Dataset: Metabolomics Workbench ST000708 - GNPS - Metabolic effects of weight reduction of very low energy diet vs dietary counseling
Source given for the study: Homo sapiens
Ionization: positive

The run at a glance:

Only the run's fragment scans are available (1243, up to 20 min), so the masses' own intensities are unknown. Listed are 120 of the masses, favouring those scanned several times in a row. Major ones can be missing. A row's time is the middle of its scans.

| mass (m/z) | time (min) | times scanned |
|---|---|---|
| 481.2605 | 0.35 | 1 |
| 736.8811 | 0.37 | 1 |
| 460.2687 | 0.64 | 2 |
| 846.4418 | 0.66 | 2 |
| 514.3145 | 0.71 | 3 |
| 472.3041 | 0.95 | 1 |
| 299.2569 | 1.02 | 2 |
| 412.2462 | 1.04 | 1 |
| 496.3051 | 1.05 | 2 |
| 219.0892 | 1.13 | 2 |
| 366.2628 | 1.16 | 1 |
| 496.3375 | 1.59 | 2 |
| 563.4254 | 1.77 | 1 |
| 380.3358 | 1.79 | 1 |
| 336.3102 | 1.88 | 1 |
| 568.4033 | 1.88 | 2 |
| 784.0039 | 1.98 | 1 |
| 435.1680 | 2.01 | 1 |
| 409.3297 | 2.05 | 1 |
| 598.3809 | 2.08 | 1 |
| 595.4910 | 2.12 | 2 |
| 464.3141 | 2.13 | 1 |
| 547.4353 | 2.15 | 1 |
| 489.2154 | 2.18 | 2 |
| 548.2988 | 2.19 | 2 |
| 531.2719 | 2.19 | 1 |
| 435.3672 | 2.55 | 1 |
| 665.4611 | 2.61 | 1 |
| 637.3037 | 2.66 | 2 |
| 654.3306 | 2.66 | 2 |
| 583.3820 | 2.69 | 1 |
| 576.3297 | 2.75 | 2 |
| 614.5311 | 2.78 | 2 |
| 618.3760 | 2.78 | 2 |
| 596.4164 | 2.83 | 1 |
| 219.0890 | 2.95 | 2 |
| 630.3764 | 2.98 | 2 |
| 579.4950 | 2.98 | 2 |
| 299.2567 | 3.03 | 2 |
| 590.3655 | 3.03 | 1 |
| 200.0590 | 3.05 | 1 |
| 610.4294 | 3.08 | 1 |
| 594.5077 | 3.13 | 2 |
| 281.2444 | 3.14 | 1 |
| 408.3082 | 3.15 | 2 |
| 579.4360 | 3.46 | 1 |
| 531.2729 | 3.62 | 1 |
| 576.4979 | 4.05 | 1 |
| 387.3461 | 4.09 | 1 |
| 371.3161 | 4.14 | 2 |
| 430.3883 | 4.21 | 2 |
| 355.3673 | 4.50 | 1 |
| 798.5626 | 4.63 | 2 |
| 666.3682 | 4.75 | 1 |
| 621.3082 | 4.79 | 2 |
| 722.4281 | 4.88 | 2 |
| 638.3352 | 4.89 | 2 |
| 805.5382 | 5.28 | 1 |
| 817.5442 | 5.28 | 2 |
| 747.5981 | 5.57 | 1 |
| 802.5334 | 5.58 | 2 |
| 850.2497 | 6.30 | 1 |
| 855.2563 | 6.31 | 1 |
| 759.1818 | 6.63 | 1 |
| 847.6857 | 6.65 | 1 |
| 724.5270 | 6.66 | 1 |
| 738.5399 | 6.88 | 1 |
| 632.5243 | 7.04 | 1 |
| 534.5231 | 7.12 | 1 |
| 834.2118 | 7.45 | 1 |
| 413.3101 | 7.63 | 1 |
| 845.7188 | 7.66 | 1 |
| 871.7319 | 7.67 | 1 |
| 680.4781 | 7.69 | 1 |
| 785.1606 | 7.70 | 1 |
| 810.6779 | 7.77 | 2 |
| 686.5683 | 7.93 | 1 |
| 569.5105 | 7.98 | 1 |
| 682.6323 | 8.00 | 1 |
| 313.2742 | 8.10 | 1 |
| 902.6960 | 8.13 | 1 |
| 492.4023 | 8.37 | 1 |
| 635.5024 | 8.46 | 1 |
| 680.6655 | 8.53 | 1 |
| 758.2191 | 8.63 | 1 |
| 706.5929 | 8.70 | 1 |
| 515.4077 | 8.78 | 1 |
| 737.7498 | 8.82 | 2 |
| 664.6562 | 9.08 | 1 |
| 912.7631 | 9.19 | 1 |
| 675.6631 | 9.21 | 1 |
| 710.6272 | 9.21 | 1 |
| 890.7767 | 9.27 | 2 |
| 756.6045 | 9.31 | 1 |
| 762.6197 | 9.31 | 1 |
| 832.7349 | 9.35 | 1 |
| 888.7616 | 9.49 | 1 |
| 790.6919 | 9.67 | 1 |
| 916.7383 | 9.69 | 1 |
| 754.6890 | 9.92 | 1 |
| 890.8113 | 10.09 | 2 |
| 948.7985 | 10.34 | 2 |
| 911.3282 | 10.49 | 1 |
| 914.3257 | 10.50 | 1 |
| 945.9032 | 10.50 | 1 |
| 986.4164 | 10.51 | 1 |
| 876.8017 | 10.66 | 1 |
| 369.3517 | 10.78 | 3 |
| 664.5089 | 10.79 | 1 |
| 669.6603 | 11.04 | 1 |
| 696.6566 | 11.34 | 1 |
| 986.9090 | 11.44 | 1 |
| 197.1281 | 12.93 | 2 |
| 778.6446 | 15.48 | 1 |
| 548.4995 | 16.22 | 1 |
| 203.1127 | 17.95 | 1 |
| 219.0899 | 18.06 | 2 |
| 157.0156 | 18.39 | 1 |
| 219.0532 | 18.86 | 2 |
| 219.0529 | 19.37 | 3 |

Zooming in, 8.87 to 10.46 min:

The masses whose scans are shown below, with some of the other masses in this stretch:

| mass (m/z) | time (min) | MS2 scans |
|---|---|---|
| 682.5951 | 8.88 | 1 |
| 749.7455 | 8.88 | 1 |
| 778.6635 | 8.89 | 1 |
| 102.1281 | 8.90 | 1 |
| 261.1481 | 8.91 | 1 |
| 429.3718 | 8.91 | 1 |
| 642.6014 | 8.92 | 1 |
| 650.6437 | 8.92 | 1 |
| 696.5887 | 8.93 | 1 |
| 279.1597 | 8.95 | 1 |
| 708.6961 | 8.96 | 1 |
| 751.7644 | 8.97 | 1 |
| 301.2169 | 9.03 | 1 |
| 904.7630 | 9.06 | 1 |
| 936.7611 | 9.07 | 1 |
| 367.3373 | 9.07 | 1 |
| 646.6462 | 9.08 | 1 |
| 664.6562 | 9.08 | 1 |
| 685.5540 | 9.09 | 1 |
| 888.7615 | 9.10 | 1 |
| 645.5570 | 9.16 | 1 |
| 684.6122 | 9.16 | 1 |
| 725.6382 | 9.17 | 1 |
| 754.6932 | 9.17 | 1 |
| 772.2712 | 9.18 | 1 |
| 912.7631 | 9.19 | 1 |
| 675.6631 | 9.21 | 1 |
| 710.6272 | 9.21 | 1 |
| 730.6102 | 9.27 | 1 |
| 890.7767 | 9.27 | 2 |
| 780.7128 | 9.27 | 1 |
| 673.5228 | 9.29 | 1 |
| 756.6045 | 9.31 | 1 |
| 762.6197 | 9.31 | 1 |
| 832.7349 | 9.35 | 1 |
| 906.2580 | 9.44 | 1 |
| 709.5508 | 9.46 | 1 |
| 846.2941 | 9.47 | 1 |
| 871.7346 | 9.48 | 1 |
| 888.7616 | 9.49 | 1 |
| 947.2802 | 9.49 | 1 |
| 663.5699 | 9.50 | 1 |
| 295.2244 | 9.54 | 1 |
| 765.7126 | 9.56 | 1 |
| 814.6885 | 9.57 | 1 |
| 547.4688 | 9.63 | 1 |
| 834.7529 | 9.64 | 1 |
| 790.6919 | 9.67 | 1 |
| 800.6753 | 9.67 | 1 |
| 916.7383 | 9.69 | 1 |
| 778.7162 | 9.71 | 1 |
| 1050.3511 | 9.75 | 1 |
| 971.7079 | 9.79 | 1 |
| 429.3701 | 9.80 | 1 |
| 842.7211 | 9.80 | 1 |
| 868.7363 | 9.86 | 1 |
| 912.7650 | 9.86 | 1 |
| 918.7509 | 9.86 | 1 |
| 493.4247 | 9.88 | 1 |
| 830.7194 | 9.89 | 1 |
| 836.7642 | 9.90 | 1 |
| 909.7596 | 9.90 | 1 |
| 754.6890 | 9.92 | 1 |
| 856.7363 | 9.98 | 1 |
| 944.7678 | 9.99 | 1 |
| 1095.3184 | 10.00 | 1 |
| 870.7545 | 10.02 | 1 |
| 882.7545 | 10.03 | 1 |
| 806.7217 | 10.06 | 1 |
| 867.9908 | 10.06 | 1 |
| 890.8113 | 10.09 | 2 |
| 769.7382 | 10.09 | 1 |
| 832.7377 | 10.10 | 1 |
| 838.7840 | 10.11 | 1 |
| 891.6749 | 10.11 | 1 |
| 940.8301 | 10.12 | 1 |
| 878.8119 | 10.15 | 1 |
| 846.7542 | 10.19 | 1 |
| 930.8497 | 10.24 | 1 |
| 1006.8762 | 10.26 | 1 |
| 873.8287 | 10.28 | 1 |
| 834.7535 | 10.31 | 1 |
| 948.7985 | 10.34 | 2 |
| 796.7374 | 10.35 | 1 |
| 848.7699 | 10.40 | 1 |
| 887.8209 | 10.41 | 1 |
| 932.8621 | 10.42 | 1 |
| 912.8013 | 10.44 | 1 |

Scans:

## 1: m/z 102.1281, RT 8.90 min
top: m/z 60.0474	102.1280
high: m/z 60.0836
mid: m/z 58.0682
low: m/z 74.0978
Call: Tentative composition C6H16N+. Some main peaks are unassigned, so the spectrum may be mixed.

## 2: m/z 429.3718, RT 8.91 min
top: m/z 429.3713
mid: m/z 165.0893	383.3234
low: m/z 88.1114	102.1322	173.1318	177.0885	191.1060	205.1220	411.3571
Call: Tentative composition C29H49O2+. This scan alone may not settle the call.

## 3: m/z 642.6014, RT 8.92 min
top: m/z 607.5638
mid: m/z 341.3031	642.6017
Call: Tentative composition C39H80NO5+.
Assigned peaks: 642.6017 precursor; 607.5638 C39H75O4+ loss of H2O + NH3; 341.3031 C21H41O3+

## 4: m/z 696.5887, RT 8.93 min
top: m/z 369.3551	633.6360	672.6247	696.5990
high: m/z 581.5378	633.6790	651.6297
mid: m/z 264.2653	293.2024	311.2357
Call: Tentative composition C45H78NO4+. This scan alone may not settle the call.

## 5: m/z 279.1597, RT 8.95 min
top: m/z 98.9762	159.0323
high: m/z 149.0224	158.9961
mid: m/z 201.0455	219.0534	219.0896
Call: Reads as calcium adduct ion (CaC10H27N2O4+).

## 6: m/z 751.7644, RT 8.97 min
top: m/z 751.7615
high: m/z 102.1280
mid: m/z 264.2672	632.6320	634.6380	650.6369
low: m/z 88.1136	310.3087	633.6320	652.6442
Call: Low-mass fragments fit 102.1280 C6H16N+. Tentative formulas, best first: C48H99N2O3+ 0.09. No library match.

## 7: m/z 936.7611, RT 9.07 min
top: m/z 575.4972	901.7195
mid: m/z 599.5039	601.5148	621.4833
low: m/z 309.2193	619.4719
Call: Tentative composition C59H102NO7+. This scan alone may not settle the call.

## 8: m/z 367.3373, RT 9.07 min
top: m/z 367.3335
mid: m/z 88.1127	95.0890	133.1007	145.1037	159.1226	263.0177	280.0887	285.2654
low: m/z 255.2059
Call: Low-mass fragments fit 133.1007 C10H13+, 88.1127 C5H14N+. Formula: undetermined. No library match.

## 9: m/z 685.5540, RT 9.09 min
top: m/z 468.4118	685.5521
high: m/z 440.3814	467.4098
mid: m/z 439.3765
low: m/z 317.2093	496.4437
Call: Tentative composition C45H74NaO3+. Another ion of the same compound would help confirm this.

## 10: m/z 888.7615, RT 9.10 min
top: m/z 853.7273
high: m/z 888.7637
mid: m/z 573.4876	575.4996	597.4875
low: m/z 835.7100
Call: Likely formula C55H98O7 ([M+NH4]+, ion C55H102NO7+). Class: Glycerolipids.
Assigned peaks: 888.7637 precursor; 853.7273 C55H97O6+ loss of H2O + NH3; 573.4876 C37H65O4+

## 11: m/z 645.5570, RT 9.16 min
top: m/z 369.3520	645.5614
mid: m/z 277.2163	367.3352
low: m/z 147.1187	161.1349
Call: Tentatively the lipid CE 18:4 (C45H72O2, [M+H]+).
Assigned peaks: 645.5614 precursor; 369.3520 C27H45+; 367.3352 C27H43+; 277.2163 C18H29O2+

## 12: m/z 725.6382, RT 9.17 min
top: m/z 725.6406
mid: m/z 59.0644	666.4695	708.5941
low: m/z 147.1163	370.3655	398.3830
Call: Composition C43H85N2O6+; not identified further. Another ion of the same compound would help confirm this.

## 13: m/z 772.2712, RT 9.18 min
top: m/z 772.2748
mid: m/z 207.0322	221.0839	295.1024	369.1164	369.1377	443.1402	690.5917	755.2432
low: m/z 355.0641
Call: Reads as siloxane background ion.

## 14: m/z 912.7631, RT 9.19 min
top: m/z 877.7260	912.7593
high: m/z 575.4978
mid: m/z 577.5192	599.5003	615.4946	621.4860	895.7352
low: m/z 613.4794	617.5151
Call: Tentative composition C57H102NO7+.
Assigned peaks: 912.7593 precursor; 895.7352 C57H99O7+ loss of NH3; 877.7260 C57H97O6+ loss of H2O + NH3; 617.5151 C39H69O5+; 613.4794 C39H65O5+; 599.5003 C39H67O4+; 577.5192 C37H69O4+

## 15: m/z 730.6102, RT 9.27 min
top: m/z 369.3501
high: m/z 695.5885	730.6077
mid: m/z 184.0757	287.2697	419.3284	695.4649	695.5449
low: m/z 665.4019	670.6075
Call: Likely the lipid CE 22:6;O (C49H76O3, [M+NH4]+). This scan alone may not settle the call.
Assigned peaks: 730.6077 precursor; 369.3501 C27H45+; 184.0757 C12H10NO+

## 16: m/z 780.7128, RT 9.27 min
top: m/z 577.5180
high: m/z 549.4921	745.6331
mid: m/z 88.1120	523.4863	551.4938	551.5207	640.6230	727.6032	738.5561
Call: Tentative composition C48H94NO6+.
Assigned peaks: 640.6230 C40H82NO4+; 577.5180 C37H69O4+

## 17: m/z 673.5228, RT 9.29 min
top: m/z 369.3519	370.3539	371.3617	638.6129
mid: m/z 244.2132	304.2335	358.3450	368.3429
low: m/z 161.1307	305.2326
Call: Reads as inorganic or metal-containing ion. This scan alone may not settle the call.

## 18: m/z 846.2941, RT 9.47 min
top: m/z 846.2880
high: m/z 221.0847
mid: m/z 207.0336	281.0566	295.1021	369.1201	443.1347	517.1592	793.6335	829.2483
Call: Reads as siloxane background ion.

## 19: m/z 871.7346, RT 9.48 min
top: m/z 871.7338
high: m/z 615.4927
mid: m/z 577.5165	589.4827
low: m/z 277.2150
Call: Tentative composition C55H99O7+.
Assigned peaks: 871.7338 precursor; 589.4827 C37H65O5+; 577.5165 C37H69O4+; 277.2150 C18H29O2+

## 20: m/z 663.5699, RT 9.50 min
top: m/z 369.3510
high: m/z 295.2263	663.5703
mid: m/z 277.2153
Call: Likely formula C45H74O3 ([M+H]+, ion C45H75O3+). Class: Steroids and steroid derivatives.
Assigned peaks: 663.5703 precursor; 369.3510 C27H45+; 295.2263 C18H31O3+; 277.2153 C18H29O2+
Chance of each structure for C45H74O3 [M+H]+: CCCCCc1oc(CCCCCCC(=O)OC2CCC3(C)C(=CCC4C3CCC3(C)C(C(C)CCCC(C)C)CCC43)C2)c(C)c1C, p=14%; something else, p=86%

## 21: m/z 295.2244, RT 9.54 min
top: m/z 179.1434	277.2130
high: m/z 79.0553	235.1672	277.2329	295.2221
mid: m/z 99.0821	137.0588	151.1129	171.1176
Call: Composition C18H31O3+; not identified further. This scan alone may not settle the call.

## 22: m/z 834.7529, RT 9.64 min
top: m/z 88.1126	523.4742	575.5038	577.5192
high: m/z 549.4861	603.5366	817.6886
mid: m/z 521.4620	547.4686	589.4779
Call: Tentative composition C52H100NO6+.
Assigned peaks: 603.5366 C39H71O4+; 577.5192 C37H69O4+; 575.5038 C37H67O4+; 549.4861 C35H65O4+; 523.4742 C33H63O4+

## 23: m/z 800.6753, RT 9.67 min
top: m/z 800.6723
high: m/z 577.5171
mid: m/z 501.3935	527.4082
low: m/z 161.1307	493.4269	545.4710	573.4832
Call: Tentative composition C50H90NO6+.
Assigned peaks: 800.6723 precursor; 577.5171 C37H69O4+; 527.4082 C34H55O4+; 501.3935 C32H53O4+; 493.4269 C31H57O4+

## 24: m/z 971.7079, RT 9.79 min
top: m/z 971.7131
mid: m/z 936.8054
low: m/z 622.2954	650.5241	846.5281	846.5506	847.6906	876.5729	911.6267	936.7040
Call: Tentative composition C63H96NaO6+. Another ion of the same compound would help confirm this.

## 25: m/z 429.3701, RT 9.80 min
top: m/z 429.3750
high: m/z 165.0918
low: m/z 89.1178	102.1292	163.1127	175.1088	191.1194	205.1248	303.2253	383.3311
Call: Tentative composition C29H49O2+. This spectrum alone may not be enough to confirm it.
Assigned peaks: 429.3750 precursor; 383.3311 C27H43O+ loss of C2H6O; 165.0918 C10H13O2+; 163.1127 C11H15O+
Chance of each structure for C29H48O2 [M+H]+: CCC(CCC(C)C1CCC2C3C(=O)C=C4CC(O)CCC4(C)C3CCC12C)C(C)C, p=19%; Stigmastane-3,6-dione, CCC(CCC(C)C1CCC2C3CC(=O)C4CC(=O)CCC4(C)C3CCC12C)C(C)C, p=3%; CCC(CCC(C)C1CCC2C3C(C=O)=C4CC(O)CCC4(C)C3CCC12C)C(C)C, p=3%; something else, p=75%

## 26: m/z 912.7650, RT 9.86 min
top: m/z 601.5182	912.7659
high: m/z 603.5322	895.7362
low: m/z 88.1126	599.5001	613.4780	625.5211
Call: Tentative composition C57H102NO7+.
Assigned peaks: 912.7659 precursor; 895.7362 C57H99O7+ loss of NH3; 625.5211 C41H69O4+; 603.5322 C39H71O4+; 601.5182 C39H69O4+; 599.5001 C39H67O4+

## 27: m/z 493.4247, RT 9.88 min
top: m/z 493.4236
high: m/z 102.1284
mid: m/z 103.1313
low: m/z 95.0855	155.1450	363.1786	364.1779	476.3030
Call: Low-mass fragments fit 102.1284 C6H16N+, 95.0855 C7H11+. Formula: undetermined. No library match.

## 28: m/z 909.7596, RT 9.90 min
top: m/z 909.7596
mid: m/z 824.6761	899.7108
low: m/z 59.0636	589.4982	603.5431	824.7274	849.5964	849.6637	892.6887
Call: Tentative composition C57H101N2O6+. Another ion of the same compound would help confirm this.

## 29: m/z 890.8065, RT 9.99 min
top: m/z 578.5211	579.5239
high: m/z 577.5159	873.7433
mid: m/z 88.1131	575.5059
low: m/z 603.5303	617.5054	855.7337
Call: Tentative composition C56H106NO6+. The selected precursor is its M+2 isotope peak.

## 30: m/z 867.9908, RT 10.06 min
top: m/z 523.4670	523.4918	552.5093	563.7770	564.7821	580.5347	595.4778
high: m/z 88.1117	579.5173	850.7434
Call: Low-mass fragments fit 88.1117 C5H14N+. Formula: undetermined. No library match.

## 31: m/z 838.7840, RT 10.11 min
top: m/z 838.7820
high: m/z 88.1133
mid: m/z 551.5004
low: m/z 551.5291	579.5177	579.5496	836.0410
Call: Tentative composition C52H104NO6+. This scan alone may not settle the call.

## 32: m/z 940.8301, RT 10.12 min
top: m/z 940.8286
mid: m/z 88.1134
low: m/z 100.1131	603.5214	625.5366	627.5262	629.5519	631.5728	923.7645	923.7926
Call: Tentative composition C60H110NO6+.

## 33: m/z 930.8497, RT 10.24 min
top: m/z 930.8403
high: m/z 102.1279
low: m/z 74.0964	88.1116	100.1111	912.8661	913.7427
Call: Low-mass fragments fit 102.1279 C6H16N+, 88.1116 C5H14N+, 74.0964 C4H12N+. Formula: undetermined. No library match.

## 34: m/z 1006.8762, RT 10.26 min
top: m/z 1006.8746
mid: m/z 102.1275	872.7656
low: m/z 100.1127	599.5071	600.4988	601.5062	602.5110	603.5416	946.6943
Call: Low-mass fragments fit 102.1275 C6H16N+, 100.1127 C6H14N+. Formula: undetermined. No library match.

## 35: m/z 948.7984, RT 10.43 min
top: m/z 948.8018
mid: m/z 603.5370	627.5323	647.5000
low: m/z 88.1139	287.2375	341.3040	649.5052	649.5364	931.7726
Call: Composition C61H106NO6+; not identified further.
Assigned peaks: 948.8018 precursor; 931.7726 C61H103O6+ loss of NH3; 649.5052 C42H67NO4+•; 647.5000 C43H67O4+; 627.5323 C41H71O4+; 603.5370 C39H71O4+; 341.3040 C21H41O3+; 287.2375 C20H31O+

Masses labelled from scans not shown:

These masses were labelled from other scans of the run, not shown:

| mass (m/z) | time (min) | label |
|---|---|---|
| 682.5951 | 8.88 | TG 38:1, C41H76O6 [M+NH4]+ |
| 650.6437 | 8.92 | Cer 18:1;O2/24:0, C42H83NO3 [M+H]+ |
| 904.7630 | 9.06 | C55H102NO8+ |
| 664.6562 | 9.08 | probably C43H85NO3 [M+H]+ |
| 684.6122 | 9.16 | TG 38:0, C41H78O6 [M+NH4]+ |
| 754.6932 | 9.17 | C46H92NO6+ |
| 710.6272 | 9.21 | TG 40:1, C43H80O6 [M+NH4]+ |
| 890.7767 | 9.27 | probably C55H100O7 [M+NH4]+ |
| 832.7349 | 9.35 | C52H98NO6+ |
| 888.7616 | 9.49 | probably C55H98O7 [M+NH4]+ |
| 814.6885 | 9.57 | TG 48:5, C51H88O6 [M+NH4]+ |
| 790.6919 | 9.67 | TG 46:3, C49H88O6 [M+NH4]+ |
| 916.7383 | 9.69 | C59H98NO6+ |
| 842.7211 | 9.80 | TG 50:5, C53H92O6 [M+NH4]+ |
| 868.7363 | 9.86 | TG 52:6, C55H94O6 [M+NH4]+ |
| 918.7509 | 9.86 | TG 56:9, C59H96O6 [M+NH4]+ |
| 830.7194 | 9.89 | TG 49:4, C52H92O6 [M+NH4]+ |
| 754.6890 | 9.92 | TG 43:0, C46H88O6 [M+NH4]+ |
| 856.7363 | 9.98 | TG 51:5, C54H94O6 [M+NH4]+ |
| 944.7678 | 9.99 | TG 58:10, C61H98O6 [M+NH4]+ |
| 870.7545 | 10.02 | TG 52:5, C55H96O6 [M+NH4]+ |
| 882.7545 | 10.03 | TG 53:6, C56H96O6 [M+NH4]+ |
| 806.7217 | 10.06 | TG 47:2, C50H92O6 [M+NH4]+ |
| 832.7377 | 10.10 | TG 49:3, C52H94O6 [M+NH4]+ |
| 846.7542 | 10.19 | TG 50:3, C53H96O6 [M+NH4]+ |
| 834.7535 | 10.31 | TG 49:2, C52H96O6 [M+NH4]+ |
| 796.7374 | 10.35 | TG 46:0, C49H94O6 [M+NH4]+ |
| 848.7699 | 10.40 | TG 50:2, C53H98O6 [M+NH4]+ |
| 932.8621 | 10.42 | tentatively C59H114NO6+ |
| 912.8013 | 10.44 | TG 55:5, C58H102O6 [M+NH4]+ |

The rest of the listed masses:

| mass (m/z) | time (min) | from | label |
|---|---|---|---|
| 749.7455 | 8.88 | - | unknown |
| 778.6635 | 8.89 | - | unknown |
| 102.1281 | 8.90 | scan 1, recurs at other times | tentatively C6H16N+ (the spectrum may be mixed) (perhaps background, or a peak's tail) |
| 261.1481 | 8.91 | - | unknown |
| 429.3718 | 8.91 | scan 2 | tentatively C29H49O2+ |
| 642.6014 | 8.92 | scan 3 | tentatively C39H80NO5+ |
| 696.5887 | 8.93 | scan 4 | tentatively C45H78NO4+ |
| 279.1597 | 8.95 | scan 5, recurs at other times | probably a calcium adduct ion (perhaps background, or a peak's tail) |
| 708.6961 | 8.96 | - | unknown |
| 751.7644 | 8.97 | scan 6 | unknown |
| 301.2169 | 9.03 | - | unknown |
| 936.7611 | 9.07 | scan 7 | tentatively C59H102NO7+ |
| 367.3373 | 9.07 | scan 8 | unknown |
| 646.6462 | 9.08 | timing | probably [M+H-H2O]+ of the molecule that gives 664.6562 (C43H85NO3) |
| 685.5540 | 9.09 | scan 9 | tentatively C45H74NaO3+ |
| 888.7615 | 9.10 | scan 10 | probably C55H98O7 [M+NH4]+ |
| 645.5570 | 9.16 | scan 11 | tentatively CE 18:4, C45H72O2 [M+H]+ |
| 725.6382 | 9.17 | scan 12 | probably C43H85N2O6+ |
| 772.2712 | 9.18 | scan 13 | probably a siloxane background ion |
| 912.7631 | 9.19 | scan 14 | tentatively C57H102NO7+ |
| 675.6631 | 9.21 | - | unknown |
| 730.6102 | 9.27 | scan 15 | likely CE 22:6;O, C49H76O3 [M+NH4]+ |
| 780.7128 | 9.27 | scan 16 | tentatively C48H94NO6+ |
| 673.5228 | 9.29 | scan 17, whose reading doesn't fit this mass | unknown |
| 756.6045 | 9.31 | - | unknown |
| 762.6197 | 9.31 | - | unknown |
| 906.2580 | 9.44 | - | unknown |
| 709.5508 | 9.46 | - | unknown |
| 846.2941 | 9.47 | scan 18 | probably a siloxane background ion |
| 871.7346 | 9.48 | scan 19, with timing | probably [M+H]+ of the molecule that gives 888.7616 (C55H98O7) |
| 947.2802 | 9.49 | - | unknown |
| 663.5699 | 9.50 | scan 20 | probably C45H74O3 [M+H]+ |
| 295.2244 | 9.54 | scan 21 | probably C18H31O3+ |
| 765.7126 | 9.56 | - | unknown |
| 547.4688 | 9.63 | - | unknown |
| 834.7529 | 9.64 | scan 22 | tentatively C52H100NO6+ |
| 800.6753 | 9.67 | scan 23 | tentatively C50H90NO6+ |
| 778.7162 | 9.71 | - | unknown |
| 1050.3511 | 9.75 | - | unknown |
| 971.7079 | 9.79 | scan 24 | tentatively C63H96NaO6+ |
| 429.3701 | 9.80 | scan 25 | tentatively C29H49O2+ |
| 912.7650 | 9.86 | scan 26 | tentatively C57H102NO7+ |
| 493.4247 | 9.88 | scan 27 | unknown |
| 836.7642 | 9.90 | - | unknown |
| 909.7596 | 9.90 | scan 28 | tentatively C57H101N2O6+ |
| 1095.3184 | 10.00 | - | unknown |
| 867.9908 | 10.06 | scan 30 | unknown |
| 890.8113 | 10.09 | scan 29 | perhaps an isotope peak of C56H106NO6+ |
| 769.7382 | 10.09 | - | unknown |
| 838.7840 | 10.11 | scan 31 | tentatively C52H104NO6+ |
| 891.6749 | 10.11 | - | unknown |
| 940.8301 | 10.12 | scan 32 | tentatively C60H110NO6+ |
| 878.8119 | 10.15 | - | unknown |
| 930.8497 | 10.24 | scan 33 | unknown |
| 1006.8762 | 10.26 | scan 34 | unknown |
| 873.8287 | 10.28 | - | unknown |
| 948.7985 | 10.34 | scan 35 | C61H106NO6+ |
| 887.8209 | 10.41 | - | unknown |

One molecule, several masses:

- At 9.08 min, 2 masses probably come from one molecule, C43H85NO3: 664.6562 [M+H]+ and 646.6462 [M+H-H2O]+.
- At 9.49 min, 2 masses probably come from one molecule, C55H98O7: 888.7616 [M+NH4]+ and 871.7346 [M+H]+.